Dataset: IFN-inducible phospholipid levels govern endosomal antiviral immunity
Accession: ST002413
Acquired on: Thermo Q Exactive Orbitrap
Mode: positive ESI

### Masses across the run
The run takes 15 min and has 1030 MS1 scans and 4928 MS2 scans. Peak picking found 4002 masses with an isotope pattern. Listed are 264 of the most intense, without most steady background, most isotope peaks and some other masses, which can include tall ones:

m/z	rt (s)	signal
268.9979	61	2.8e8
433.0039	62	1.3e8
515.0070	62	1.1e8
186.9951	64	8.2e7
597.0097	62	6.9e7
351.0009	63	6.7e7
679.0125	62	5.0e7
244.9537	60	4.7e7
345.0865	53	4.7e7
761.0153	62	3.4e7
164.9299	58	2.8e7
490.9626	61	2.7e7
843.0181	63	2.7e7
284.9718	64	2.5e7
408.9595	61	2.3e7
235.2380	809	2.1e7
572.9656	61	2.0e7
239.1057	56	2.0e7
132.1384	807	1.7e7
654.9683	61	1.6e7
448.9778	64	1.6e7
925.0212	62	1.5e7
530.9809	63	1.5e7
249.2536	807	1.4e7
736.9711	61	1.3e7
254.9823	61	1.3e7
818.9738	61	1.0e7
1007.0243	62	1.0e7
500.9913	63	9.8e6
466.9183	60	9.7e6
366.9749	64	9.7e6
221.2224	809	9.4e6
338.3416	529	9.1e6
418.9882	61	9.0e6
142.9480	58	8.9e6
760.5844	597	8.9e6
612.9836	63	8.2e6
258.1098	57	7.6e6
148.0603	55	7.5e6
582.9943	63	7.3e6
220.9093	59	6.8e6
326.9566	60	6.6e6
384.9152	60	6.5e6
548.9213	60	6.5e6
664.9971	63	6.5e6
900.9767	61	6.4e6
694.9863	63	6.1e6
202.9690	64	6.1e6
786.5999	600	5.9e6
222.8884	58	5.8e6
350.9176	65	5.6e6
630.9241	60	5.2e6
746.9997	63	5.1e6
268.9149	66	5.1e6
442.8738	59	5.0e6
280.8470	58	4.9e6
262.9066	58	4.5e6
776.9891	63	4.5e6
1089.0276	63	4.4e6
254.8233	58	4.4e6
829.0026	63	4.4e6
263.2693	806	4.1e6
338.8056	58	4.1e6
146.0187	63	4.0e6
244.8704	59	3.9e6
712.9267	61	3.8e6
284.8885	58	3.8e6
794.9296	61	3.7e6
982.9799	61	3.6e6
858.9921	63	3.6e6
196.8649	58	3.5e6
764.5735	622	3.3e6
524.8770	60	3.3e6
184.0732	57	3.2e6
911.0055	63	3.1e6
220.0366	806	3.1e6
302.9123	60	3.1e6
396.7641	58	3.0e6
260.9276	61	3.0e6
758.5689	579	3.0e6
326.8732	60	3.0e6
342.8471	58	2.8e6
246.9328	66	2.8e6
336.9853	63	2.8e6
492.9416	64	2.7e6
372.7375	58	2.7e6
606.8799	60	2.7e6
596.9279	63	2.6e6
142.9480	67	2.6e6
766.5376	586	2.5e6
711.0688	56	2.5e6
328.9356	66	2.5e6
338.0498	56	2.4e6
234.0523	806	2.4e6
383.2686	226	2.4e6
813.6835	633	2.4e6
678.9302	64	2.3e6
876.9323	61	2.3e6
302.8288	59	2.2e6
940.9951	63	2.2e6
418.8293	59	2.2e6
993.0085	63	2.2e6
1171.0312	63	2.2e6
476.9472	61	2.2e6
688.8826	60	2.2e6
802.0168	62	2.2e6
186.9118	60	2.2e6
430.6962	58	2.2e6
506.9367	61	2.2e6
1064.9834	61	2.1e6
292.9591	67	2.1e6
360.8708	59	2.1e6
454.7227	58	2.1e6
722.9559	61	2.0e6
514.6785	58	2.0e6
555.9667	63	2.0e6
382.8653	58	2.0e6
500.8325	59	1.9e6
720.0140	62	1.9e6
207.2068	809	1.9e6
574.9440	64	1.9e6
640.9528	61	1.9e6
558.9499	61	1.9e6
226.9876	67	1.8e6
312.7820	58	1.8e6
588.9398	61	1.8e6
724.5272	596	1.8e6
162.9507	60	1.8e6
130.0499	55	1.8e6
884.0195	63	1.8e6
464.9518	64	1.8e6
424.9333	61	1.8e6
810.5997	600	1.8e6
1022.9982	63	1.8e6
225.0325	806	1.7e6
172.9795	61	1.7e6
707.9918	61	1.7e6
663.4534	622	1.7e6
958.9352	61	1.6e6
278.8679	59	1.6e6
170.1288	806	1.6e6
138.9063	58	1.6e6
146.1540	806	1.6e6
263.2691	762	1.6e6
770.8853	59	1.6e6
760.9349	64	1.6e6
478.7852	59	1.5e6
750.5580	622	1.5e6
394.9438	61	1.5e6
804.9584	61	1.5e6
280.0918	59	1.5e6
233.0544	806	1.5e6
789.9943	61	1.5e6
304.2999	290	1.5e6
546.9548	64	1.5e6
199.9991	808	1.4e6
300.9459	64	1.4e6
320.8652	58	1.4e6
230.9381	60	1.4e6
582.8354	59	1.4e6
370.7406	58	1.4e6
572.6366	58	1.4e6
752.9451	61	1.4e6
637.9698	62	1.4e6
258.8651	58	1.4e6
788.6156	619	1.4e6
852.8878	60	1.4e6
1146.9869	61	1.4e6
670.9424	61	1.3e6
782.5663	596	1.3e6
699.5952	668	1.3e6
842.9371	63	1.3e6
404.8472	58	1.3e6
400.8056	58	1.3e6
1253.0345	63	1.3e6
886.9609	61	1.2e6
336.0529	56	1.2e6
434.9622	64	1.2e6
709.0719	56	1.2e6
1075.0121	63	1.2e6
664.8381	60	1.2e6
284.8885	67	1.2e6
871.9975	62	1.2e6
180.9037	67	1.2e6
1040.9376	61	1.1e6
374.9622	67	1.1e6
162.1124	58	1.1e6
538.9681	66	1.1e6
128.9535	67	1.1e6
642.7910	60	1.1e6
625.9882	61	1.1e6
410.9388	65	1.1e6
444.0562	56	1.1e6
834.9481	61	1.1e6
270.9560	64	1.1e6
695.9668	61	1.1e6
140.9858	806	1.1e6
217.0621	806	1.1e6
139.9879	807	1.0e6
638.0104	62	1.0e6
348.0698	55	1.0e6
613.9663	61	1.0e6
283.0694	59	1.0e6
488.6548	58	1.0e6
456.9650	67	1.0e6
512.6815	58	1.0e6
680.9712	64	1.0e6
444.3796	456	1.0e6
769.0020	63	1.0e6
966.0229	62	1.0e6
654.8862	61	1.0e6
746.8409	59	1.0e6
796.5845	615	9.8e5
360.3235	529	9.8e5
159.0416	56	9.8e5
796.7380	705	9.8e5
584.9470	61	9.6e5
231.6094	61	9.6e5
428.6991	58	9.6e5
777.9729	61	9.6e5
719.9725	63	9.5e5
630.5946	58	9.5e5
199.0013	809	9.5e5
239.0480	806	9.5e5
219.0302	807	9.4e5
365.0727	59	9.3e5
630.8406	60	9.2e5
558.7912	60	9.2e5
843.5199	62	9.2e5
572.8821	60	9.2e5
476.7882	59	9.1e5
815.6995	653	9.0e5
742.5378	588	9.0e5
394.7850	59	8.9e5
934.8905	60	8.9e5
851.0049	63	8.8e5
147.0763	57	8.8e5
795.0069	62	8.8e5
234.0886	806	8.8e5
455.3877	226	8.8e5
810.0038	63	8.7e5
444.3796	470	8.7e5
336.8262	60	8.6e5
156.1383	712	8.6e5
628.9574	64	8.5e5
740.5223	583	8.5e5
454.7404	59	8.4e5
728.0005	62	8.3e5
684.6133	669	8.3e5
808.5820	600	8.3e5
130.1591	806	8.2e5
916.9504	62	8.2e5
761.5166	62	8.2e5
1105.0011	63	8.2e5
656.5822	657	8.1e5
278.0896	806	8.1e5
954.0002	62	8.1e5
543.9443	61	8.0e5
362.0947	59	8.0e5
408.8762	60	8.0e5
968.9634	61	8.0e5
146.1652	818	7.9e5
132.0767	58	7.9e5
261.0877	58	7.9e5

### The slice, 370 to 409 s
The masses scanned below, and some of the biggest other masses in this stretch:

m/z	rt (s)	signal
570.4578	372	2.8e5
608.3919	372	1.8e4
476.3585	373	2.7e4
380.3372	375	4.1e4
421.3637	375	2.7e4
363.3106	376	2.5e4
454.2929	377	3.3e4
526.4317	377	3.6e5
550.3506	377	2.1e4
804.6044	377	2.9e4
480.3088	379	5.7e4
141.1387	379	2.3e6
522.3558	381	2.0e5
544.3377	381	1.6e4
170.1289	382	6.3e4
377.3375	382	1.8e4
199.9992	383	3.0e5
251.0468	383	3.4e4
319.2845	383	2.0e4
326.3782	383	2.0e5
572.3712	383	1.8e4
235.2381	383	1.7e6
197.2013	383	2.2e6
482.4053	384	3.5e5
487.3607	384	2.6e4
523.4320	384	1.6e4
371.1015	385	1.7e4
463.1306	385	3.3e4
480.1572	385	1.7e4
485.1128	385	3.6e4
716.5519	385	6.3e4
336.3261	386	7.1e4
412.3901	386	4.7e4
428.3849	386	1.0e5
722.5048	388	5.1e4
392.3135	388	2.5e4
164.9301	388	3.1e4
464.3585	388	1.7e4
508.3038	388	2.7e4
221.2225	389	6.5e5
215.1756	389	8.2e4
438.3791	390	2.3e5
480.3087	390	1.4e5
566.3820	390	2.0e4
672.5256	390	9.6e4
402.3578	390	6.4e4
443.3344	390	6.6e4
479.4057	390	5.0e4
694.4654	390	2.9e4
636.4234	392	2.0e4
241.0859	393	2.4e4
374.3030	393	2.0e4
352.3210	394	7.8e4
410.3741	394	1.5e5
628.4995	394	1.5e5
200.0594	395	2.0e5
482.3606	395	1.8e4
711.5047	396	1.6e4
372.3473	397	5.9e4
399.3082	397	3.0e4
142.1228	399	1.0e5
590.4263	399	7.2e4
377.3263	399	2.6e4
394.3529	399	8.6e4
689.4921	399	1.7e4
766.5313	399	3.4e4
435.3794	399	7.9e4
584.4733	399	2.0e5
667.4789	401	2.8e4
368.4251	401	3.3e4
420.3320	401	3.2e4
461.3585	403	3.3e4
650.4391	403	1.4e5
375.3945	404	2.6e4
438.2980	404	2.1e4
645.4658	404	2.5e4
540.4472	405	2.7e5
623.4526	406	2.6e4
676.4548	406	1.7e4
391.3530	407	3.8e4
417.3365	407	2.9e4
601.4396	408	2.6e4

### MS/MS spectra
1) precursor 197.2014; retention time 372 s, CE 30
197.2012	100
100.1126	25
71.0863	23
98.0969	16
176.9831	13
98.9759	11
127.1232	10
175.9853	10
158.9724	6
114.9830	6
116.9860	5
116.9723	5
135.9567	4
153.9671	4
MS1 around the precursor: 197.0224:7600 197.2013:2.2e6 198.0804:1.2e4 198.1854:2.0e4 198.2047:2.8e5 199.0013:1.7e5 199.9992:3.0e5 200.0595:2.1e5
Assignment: Best ion formula, uncertain: C12H25N2+. This spectrum alone may not be enough to confirm it. (p = 0.53).
Assigned peaks: 197.2012 = C12H25N2+ precursor; 127.1232 = C7H15N2+ (C5H10 lost); 100.1126 = C6H14N+ (C6H11N lost); 98.0969 = C6H12N+ (C6H13N lost); 71.0863 = C5H11+ (C7H14N2 lost)

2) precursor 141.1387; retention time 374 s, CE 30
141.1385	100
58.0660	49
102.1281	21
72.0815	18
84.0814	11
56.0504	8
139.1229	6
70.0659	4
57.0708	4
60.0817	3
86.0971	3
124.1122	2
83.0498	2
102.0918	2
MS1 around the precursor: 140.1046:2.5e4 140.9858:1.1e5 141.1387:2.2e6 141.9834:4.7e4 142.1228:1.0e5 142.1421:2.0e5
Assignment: Likely formula C8H16N2 ([M+H]+, ion C8H17N2+). (p = 0.72).
Assigned peaks: 141.1385 = C8H17N2+ precursor; 124.1122 = C8H14N+ (NH3 lost); 102.1281 = C6H16N+ (C2HN lost); 86.0971 = C5H12N+ (C3H5N lost); 84.0814 = C5H10N+ (C3H7N lost); 72.0815 = C4H10N+ (C4H7N lost); 70.0659 = C4H8N+ (C4H9N lost); 60.0817 = C3H10N+ (C5H7N lost); 58.0660 = C3H8N+ (C5H9N lost); 57.0708 = C4H9+ (C4H8N2 lost); 56.0504 = C3H6N+ (C5H11N lost)

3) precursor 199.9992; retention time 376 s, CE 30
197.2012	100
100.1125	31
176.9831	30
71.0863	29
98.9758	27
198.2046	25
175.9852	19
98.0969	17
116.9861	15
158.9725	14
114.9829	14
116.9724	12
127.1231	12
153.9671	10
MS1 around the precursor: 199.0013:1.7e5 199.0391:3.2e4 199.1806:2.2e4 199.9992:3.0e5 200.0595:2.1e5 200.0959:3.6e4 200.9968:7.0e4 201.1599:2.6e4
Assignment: Not annotated. The spectrum may be mixed.

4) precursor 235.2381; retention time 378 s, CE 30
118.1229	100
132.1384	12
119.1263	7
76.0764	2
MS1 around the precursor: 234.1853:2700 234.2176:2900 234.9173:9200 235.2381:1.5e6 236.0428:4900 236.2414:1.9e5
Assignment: Best ion formula, uncertain: C12H31N2O2+. This spectrum alone may not be enough to confirm it. (p = 0.67).
Assigned peaks: 132.1384 = C7H18NO+ (C5H13NO lost); 118.1229 = C6H16NO+ (C6H15NO lost)

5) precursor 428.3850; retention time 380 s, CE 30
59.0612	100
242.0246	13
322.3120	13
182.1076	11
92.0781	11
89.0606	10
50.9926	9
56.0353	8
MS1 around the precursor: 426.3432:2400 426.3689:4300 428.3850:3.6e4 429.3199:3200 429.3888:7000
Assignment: Fragments with one fitting formula: 89.0606 C4H9O2+, 59.0612 C2H7N2+. Candidate ion formulas, none certain: C24H50N3O3+, score 0.47.

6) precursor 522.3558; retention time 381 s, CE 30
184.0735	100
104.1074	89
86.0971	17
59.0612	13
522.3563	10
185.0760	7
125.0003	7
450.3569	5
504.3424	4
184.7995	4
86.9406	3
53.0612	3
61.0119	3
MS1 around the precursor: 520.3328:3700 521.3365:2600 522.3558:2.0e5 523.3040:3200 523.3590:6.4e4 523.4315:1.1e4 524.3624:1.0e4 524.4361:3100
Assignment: LPC 18:1, C26H52NO7P, [M+H]+; lysophosphatidylcholine by its class-specific fragments. The chain is known only by its carbons and double bonds.
Assigned peaks: 522.3563 = C26H53NO7P+ precursor; 184.0735 = C5H15NO4P+; 125.0003 = C2H6O4P+; 104.1074 = C5H14NO+; 86.0971 = C5H12N+

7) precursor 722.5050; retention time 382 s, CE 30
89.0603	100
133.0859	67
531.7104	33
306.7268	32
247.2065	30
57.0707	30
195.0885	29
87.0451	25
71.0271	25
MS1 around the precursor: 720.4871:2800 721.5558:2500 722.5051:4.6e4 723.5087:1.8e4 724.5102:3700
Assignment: Best ion formula, uncertain: C37H72NO12+. (p = 0.69).
Chance of each structure for C37H68O12 [M+NH4]+: 0.25 CCCCCCCCCc1ccc(OCCOCCOCCOCCOCCOCCOCCOCCOCCOCCOCCO)cc1; 0.75 other
Assigned peaks: 247.2065 = C17H27O+; 133.0859 = C6H13O3+; 89.0603 = C4H9O2+; 87.0451 = C4H7O2+; 57.0707 = C4H9+

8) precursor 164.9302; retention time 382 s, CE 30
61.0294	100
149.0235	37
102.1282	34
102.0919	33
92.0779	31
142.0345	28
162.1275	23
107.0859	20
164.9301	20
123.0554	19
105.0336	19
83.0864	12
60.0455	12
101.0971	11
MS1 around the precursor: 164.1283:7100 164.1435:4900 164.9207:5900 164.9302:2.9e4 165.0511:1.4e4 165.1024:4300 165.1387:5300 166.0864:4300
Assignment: Not annotated. The spectrum may be mixed.

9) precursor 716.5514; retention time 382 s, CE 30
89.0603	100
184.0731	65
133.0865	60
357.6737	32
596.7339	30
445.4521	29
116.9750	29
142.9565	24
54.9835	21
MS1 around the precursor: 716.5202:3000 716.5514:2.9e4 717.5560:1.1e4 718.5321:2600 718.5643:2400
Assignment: Fragments with one fitting formula: 133.0865 C6H13O3+, 89.0603 C4H9O2+. Possible markers: 133.0865 (polyethylene glycol unit), 89.0603 (polyethylene glycol unit).

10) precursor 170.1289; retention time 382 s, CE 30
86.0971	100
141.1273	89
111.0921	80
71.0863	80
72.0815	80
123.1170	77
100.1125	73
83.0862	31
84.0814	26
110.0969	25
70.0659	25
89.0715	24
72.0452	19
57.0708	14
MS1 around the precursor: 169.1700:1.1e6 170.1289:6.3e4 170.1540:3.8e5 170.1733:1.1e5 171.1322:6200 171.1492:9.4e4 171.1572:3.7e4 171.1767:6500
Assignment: Best ion formula, uncertain: C8H16N3O+. (p = 0.59) The spectrum may be mixed.
Assigned peaks: 111.0921 = C6H11N2+ (C2H5NO lost); 110.0969 = C7H12N+ (CH4N2O lost); 100.1125 = C6H14N+ (C2H2N2O lost); 89.0715 = C3H9N2O+ (C5H7N lost); 86.0971 = C5H12N+ (C3H4N2O lost); 84.0814 = C5H10N+ (C3H6N2O lost); 83.0862 = C6H11+ (C2H5N3O lost); 72.0815 = C4H10N+ (C4H6N2O lost); 72.0452 = C3H6NO+ (C5H10N2 lost); 71.0863 = C5H11+ (C3H5N3O lost); 70.0659 = C4H8N+ (C4H8N2O lost); 57.0708 = C4H9+ (C4H7N3O lost)

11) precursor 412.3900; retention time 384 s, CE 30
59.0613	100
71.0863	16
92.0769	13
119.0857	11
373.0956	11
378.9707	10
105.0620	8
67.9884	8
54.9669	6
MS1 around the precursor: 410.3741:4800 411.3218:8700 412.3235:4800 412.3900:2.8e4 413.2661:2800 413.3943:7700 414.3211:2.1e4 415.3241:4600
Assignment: Fragments with one fitting formula: 119.0857 C9H11+, 71.0863 C5H11+.

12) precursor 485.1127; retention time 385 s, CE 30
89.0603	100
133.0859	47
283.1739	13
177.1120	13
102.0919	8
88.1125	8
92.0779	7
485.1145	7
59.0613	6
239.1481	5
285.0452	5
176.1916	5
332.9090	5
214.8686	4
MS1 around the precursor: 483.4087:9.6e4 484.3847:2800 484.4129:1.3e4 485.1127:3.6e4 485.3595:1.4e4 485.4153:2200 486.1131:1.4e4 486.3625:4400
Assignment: Fragments with one fitting formula: 102.0919 C5H12NO+, 89.0603 C4H9O2+, 88.1125 C5H14N+. Possible markers: 89.0603 (polyethylene glycol unit).

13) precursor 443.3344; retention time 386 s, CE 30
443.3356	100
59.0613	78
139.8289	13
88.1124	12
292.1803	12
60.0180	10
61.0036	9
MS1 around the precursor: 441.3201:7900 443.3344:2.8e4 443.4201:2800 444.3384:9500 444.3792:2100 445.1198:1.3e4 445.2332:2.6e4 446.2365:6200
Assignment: The ion is C23H48NaO6+. This ion alone may not settle the call. Much of the strong signal is not assigned to this ion.

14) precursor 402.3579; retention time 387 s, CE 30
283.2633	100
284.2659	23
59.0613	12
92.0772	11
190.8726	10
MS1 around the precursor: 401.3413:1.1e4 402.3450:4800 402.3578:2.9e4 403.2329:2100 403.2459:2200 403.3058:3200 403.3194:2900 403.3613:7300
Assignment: Best ion formula, uncertain: C23H48NO4+. (p = 0.89).
Chance of each structure: 0.07 CCCCCCCCCCCCCCCC(=O)OCCN(C)CCOCCO as [M+H]+ (in silico); 0.06 2-hexadecanoyloxyethyl-bis(2-hydroxyethyl)-methylazanium, CCCCCCCCCCCCCCCC(=O)OCC[N+](C)(CCO)CCO as [M]+; 0.04 12-(oxan-2-yloxy)octadecanoic acid, CCCCCCC(CCCCCCCCCCC(=O)O)OC1CCCCO1 as [M+NH4]+; 0.83 other
Assigned peaks: 283.2633 = C18H35O2+ (C5H13NO2 lost)

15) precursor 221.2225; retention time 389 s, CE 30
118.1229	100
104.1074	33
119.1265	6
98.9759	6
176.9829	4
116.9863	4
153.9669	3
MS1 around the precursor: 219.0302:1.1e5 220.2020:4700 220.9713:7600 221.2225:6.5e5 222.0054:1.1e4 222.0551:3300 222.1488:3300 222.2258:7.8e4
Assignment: Fragments with one fitting formula: 118.1229 C6H16NO+, 104.1074 C5H14NO+. Possible markers: 104.1074 (choline).

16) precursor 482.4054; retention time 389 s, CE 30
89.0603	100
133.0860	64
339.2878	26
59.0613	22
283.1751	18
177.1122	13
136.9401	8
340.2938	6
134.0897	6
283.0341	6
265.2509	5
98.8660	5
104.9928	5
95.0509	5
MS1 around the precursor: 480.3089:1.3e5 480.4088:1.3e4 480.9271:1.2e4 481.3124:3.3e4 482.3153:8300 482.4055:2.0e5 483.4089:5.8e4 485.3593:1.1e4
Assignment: Likely formula C25H52O7 ([M+NH4]+, ion C25H56NO7+). (p = 0.87). Class: Organooxygen compounds. This scan alone may not settle the call.
Chance of each structure for C25H52O7 [M+NH4]+: 0.25 CCCCCCCCCCCCCOCCOCCOCCOCCOCCOCCO; 0.05 CCCCCCCCCCCC(C)OCCOCCOCCOCCOCCOCCO (in silico); 0.70 other

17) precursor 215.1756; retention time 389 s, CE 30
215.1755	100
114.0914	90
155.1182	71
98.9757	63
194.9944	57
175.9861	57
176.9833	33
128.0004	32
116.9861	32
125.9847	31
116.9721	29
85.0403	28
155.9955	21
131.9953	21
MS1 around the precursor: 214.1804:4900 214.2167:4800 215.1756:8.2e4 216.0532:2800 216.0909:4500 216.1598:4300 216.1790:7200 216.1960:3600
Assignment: Best ion formula, uncertain: C11H23N2O2+. This spectrum alone may not be enough to confirm it. Much of the strong signal is not assigned to this ion.

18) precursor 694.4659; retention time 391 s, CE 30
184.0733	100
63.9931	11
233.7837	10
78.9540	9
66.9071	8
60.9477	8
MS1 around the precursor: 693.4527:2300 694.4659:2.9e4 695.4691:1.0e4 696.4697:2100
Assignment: Best ion formula, uncertain: C35H69NO10P+. (p = 0.50).
Assigned peaks: 184.0733 = C5H15NO4P+

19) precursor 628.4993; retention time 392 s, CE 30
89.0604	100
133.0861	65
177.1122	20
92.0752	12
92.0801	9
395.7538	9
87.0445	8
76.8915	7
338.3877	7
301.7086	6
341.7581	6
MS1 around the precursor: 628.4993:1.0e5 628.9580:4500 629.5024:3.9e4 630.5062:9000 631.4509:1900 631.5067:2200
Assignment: Tentatively CCCCCCCCCCCCCCOCCOCCOCCOCCOCCOCCOCCOCCOCCO or a related isomer (C32H66O10, [M+NH4]+). (p = 0.63). Class: Organooxygen compounds.
Assigned peaks: 177.1122 = C8H17O4+; 133.0861 = C6H13O3+; 89.0604 = C4H9O2+; 87.0445 = C4H7O2+

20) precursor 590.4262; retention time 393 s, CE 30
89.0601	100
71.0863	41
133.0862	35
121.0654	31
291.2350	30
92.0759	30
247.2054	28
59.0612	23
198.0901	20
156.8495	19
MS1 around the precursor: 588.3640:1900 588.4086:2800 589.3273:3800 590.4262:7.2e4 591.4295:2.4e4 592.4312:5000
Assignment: Likely formula C31H56O9 ([M+NH4]+, ion C31H60NO9+). (p = 0.83). Class: Phenol ethers.
Chance of each structure for C31H56O9 [M+NH4]+: 0.48 CCCCCCCCCc1ccc(OCCOCCOCCOCCOCCOCCOCCOCCO)cc1; 0.52 other
Assigned peaks: 198.0901 = C10H14O4+•; 121.0654 = C8H9O+; 71.0863 = C5H11+

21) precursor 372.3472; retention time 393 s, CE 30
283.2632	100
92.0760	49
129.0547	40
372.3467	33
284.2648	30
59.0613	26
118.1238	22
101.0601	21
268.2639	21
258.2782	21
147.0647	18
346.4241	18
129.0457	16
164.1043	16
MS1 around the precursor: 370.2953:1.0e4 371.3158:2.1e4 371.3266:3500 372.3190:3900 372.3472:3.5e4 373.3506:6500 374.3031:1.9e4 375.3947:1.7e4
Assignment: Best ion formula, uncertain: C22H46NO3+.

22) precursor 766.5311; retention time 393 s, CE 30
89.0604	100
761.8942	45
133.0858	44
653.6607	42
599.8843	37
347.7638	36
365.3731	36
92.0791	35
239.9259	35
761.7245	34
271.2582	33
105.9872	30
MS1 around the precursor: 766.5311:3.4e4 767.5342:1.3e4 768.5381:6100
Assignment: Best ion formula, uncertain: C39H76NO13+. Much of the strong signal is not assigned to this ion.

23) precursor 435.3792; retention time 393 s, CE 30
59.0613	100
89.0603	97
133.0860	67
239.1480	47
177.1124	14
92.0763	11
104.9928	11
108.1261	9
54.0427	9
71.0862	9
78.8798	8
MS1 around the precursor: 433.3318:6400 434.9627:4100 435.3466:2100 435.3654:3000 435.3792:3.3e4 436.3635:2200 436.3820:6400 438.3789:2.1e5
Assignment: The ion is C23H51N2O5+. This ion alone may not settle the call. (p = 0.95).
Assigned peaks: 71.0862 = C5H11+; 59.0613 = C2H7N2+

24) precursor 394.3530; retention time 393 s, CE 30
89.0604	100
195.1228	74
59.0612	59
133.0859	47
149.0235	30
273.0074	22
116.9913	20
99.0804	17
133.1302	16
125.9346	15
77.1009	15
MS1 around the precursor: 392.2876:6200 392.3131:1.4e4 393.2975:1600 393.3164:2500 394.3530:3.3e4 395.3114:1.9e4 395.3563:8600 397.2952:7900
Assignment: Likely formula C21H44O5 ([M+NH4]+, ion C21H48NO5+). (p = 0.91). Class: Organooxygen compounds.
Chance of each structure for C21H44O5 [M+NH4]+: 0.31 2-[2-[2-(2-tridecoxyethoxy)ethoxy]ethoxy]ethanol, CCCCCCCCCCCCCOCCOCCOCCOCCO; 0.03 CCCCCCCCCCCC(C)OCCOCCOCCOCCO (in silico); 0.66 other
Assigned peaks: 195.1228 = C8H19O5+ (C13H29N lost); 99.0804 = C6H11O+

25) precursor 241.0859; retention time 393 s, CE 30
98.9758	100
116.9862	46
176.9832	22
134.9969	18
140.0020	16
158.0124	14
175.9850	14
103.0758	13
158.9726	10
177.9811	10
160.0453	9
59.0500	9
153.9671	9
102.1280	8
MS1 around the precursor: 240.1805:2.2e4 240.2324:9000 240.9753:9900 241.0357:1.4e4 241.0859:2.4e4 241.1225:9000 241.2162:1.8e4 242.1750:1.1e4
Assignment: Fragments with one fitting formula: 103.0758 C5H11O2+, 102.1280 C6H16N+, 59.0500 C3H7O+. The spectrum may be mixed.

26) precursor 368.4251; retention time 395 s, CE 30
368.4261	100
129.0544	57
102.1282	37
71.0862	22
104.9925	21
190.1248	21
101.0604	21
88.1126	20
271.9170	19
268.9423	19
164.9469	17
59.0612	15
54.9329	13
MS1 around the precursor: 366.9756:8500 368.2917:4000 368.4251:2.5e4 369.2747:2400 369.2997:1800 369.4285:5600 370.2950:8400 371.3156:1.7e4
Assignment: Best ion formula, uncertain: C25H54N+. This scan alone may not settle the call. Much of the strong signal is not assigned to this ion.

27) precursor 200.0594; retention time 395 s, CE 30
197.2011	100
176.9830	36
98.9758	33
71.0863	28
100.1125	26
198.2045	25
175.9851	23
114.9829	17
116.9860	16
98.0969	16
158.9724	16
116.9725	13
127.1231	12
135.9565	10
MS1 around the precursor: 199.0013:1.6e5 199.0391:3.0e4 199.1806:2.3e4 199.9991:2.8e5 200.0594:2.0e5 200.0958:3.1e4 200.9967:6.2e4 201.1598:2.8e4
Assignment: Fragments with one fitting formula: 71.0863 C5H11+. The spectrum may be mixed.

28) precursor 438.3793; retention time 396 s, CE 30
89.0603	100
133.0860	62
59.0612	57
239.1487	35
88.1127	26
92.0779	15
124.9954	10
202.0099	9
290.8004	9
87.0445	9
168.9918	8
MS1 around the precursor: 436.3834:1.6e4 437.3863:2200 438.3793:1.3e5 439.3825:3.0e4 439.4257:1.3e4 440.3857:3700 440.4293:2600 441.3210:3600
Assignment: Best ion formula, uncertain: C23H52NO6+. (p = 0.66).
Assigned peaks: 87.0445 = C4H7O2+

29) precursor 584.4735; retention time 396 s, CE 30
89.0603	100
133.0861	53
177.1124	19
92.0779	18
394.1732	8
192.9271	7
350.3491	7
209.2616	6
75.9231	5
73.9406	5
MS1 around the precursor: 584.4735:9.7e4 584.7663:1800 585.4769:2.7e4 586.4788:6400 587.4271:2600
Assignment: Tentatively CCCCCCCCCCCCCCOCCOCCOCCOCCOCCOCCOCCOCCO or a related isomer (C30H62O9, [M+NH4]+). (p = 0.57). Class: Organooxygen compounds.
Assigned peaks: 177.1124 = C8H17O4+; 133.0861 = C6H13O3+; 89.0603 = C4H9O2+

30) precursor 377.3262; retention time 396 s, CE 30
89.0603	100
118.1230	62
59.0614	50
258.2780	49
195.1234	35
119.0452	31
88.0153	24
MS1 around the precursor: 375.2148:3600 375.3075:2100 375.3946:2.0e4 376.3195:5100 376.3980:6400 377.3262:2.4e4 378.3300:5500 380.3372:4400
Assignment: The ion is C21H45O5+. This ion alone may not settle the call.

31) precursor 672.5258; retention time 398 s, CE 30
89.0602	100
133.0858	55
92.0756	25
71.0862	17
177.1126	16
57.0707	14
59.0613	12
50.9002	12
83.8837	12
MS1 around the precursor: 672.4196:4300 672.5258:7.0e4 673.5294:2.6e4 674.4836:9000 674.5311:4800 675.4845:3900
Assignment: Tentatively CCCCCCCCCCCCCCOCCOCCOCCOCCOCCOCCOCCOCCOCCOCCO or a related isomer (C34H70O11, [M+NH4]+). (p = 0.52). Class: Organooxygen compounds.
Assigned peaks: 177.1126 = C8H17O4+; 133.0858 = C6H13O3+; 89.0602 = C4H9O2+; 71.0862 = C5H11+; 57.0707 = C4H9+

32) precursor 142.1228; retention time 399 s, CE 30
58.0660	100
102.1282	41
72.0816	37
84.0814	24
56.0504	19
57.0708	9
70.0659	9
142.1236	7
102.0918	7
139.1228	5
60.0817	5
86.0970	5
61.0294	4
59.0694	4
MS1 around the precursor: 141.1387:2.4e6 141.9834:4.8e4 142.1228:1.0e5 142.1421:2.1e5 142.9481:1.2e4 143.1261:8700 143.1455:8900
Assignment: Likely formula C8H15NO ([M+H]+, ion C8H16NO+). (p = 0.80) The spectrum may be mixed.
Assigned peaks: 142.1236 = C8H16NO+ precursor; 102.0918 = C5H12NO+ (C3H4 lost); 86.0970 = C5H12N+ (C3H4O lost); 84.0814 = C5H10N+ (C3H6O lost); 72.0816 = C4H10N+ (C4H6O lost); 70.0659 = C4H8N+ (C4H8O lost); 60.0817 = C3H10N+ (C5H6O lost); 58.0660 = C3H8N+ (C5H8O lost); 57.0708 = C4H9+ (C4H7NO lost); 56.0504 = C3H6N+ (C5H10O lost)

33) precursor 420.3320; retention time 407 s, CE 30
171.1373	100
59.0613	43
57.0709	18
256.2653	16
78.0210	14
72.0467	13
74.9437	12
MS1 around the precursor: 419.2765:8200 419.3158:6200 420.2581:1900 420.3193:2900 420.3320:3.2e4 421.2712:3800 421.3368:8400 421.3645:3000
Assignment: Best ion formula, uncertain: C22H46NO6+. This scan alone may not settle the call.

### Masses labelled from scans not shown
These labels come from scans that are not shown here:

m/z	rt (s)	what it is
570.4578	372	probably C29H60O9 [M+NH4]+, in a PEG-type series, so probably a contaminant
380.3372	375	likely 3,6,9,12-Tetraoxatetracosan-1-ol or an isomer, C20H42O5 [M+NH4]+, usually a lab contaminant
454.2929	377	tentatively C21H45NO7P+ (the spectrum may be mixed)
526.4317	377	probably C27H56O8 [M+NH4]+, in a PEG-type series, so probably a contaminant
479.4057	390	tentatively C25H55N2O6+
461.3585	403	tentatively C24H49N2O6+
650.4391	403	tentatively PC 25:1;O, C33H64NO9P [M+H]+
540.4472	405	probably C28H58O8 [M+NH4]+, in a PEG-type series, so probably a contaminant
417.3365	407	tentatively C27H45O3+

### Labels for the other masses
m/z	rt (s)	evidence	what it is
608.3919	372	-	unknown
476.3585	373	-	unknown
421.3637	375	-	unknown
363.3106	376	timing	probably [M+H]+ of the molecule that gives 380.3372 (likely 3,6,9,12-Tetraoxatetracosan-1-ol or an isomer), usually a lab contaminant
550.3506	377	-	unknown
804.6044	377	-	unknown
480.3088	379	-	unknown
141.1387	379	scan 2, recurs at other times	probably C8H16N2 [M+H]+ (perhaps background, or a peak's tail)
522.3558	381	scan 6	LPC 18:1, C26H52NO7P [M+H]+
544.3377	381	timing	probably [M+Na]+ of the molecule that gives 522.3558 (LPC 18:1)
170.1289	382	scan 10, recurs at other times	tentatively C8H16N3O+ (the spectrum may be mixed) (perhaps background, or a peak's tail)
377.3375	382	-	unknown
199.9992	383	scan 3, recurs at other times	unknown (perhaps background, or a peak's tail)
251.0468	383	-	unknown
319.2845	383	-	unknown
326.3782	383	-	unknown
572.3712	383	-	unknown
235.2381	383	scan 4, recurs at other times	tentatively C12H31N2O2+ (perhaps background, or a peak's tail)
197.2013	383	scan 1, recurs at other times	tentatively C12H25N2+ (perhaps background, or a peak's tail)
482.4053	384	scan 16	probably C25H52O7 [M+NH4]+, in a PEG-type series, so probably a contaminant
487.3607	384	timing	probably [M+Na]+ of the molecule that gives 482.4053 (C25H52O7), in a PEG-type series, so probably a contaminant
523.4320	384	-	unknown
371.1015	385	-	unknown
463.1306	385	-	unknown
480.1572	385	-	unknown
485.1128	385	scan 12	unknown
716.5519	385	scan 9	unknown
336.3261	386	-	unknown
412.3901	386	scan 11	unknown
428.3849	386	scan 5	unknown
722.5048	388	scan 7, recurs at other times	tentatively C37H72NO12+ (perhaps background, or a peak's tail)
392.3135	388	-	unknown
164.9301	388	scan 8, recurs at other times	unknown (perhaps background, or a peak's tail)
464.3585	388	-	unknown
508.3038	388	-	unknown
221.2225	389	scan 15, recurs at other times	unknown (perhaps background, or a peak's tail)
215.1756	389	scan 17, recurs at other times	tentatively C11H23N2O2+ (the spectrum may be mixed) (perhaps background, or a peak's tail)
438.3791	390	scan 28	tentatively C23H52NO6+, in a PEG-type series, so probably a contaminant
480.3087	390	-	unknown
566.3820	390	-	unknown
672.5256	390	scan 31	tentatively CCCCCCCCCCCCCCOCCOCCOCCOCCOCCOCCOCCOCCOCCOCCO or an isomer, C34H70O11 [M+NH4]+, usually a lab contaminant
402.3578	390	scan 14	tentatively C23H48NO4+
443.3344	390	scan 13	probably C23H48NaO6+ (the spectrum may be mixed)
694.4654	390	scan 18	tentatively C35H69NO10P+
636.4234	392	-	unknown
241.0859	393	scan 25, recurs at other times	unknown (perhaps background, or a peak's tail)
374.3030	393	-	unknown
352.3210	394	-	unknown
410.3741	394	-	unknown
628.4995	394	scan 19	tentatively CCCCCCCCCCCCCCOCCOCCOCCOCCOCCOCCOCCOCCOCCO or an isomer, C32H66O10 [M+NH4]+, usually a lab contaminant
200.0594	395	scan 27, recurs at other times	unknown (perhaps background, or a peak's tail)
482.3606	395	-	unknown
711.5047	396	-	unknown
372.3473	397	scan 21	tentatively C22H46NO3+
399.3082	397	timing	probably [M+Na]+ of the molecule that gives 394.3529 (C21H44O5), in a PEG-type series, so probably a contaminant
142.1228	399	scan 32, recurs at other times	probably C8H15NO [M+H]+ (the spectrum may be mixed) (perhaps background, or a peak's tail)
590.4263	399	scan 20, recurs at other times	probably C31H56O9 [M+NH4]+ (perhaps background, or a peak's tail)
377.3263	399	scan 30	probably C21H45O5+
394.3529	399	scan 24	probably C21H44O5 [M+NH4]+, in a PEG-type series, so probably a contaminant
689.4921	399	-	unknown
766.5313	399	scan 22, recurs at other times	tentatively C39H76NO13+ (the spectrum may be mixed) (perhaps background, or a peak's tail)
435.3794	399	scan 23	probably C23H51N2O5+
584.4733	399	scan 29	tentatively CCCCCCCCCCCCCCOCCOCCOCCOCCOCCOCCOCCOCCO or an isomer, C30H62O9 [M+NH4]+, usually a lab contaminant
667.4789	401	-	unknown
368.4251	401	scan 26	tentatively C25H54N+ (the spectrum may be mixed)
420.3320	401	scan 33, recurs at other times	tentatively C22H46NO6+ (perhaps background, or a peak's tail)
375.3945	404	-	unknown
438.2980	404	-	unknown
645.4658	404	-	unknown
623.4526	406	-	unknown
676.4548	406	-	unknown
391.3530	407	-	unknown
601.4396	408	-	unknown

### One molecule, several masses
- At 375 s, 2 masses probably come from one molecule, likely 3,6,9,12-Tetraoxatetracosan-1-ol or an isomer (C20H42O5), usually a lab contaminant: 380.3372 [M+NH4]+ and 363.3106 [M+H]+.
- At 381 s, 2 masses probably come from one molecule, LPC 18:1 (C26H52NO7P): 522.3558 [M+H]+ and 544.3377 [M+Na]+.
- At 384 s, 2 masses probably come from one molecule, C25H52O7, in a PEG-type series, so probably a contaminant: 482.4053 [M+NH4]+ and 487.3607 [M+Na]+.
- At 399 s, 2 masses probably come from one molecule, C21H44O5, in a PEG-type series, so probably a contaminant: 394.3529 [M+NH4]+ and 399.3082 [M+Na]+.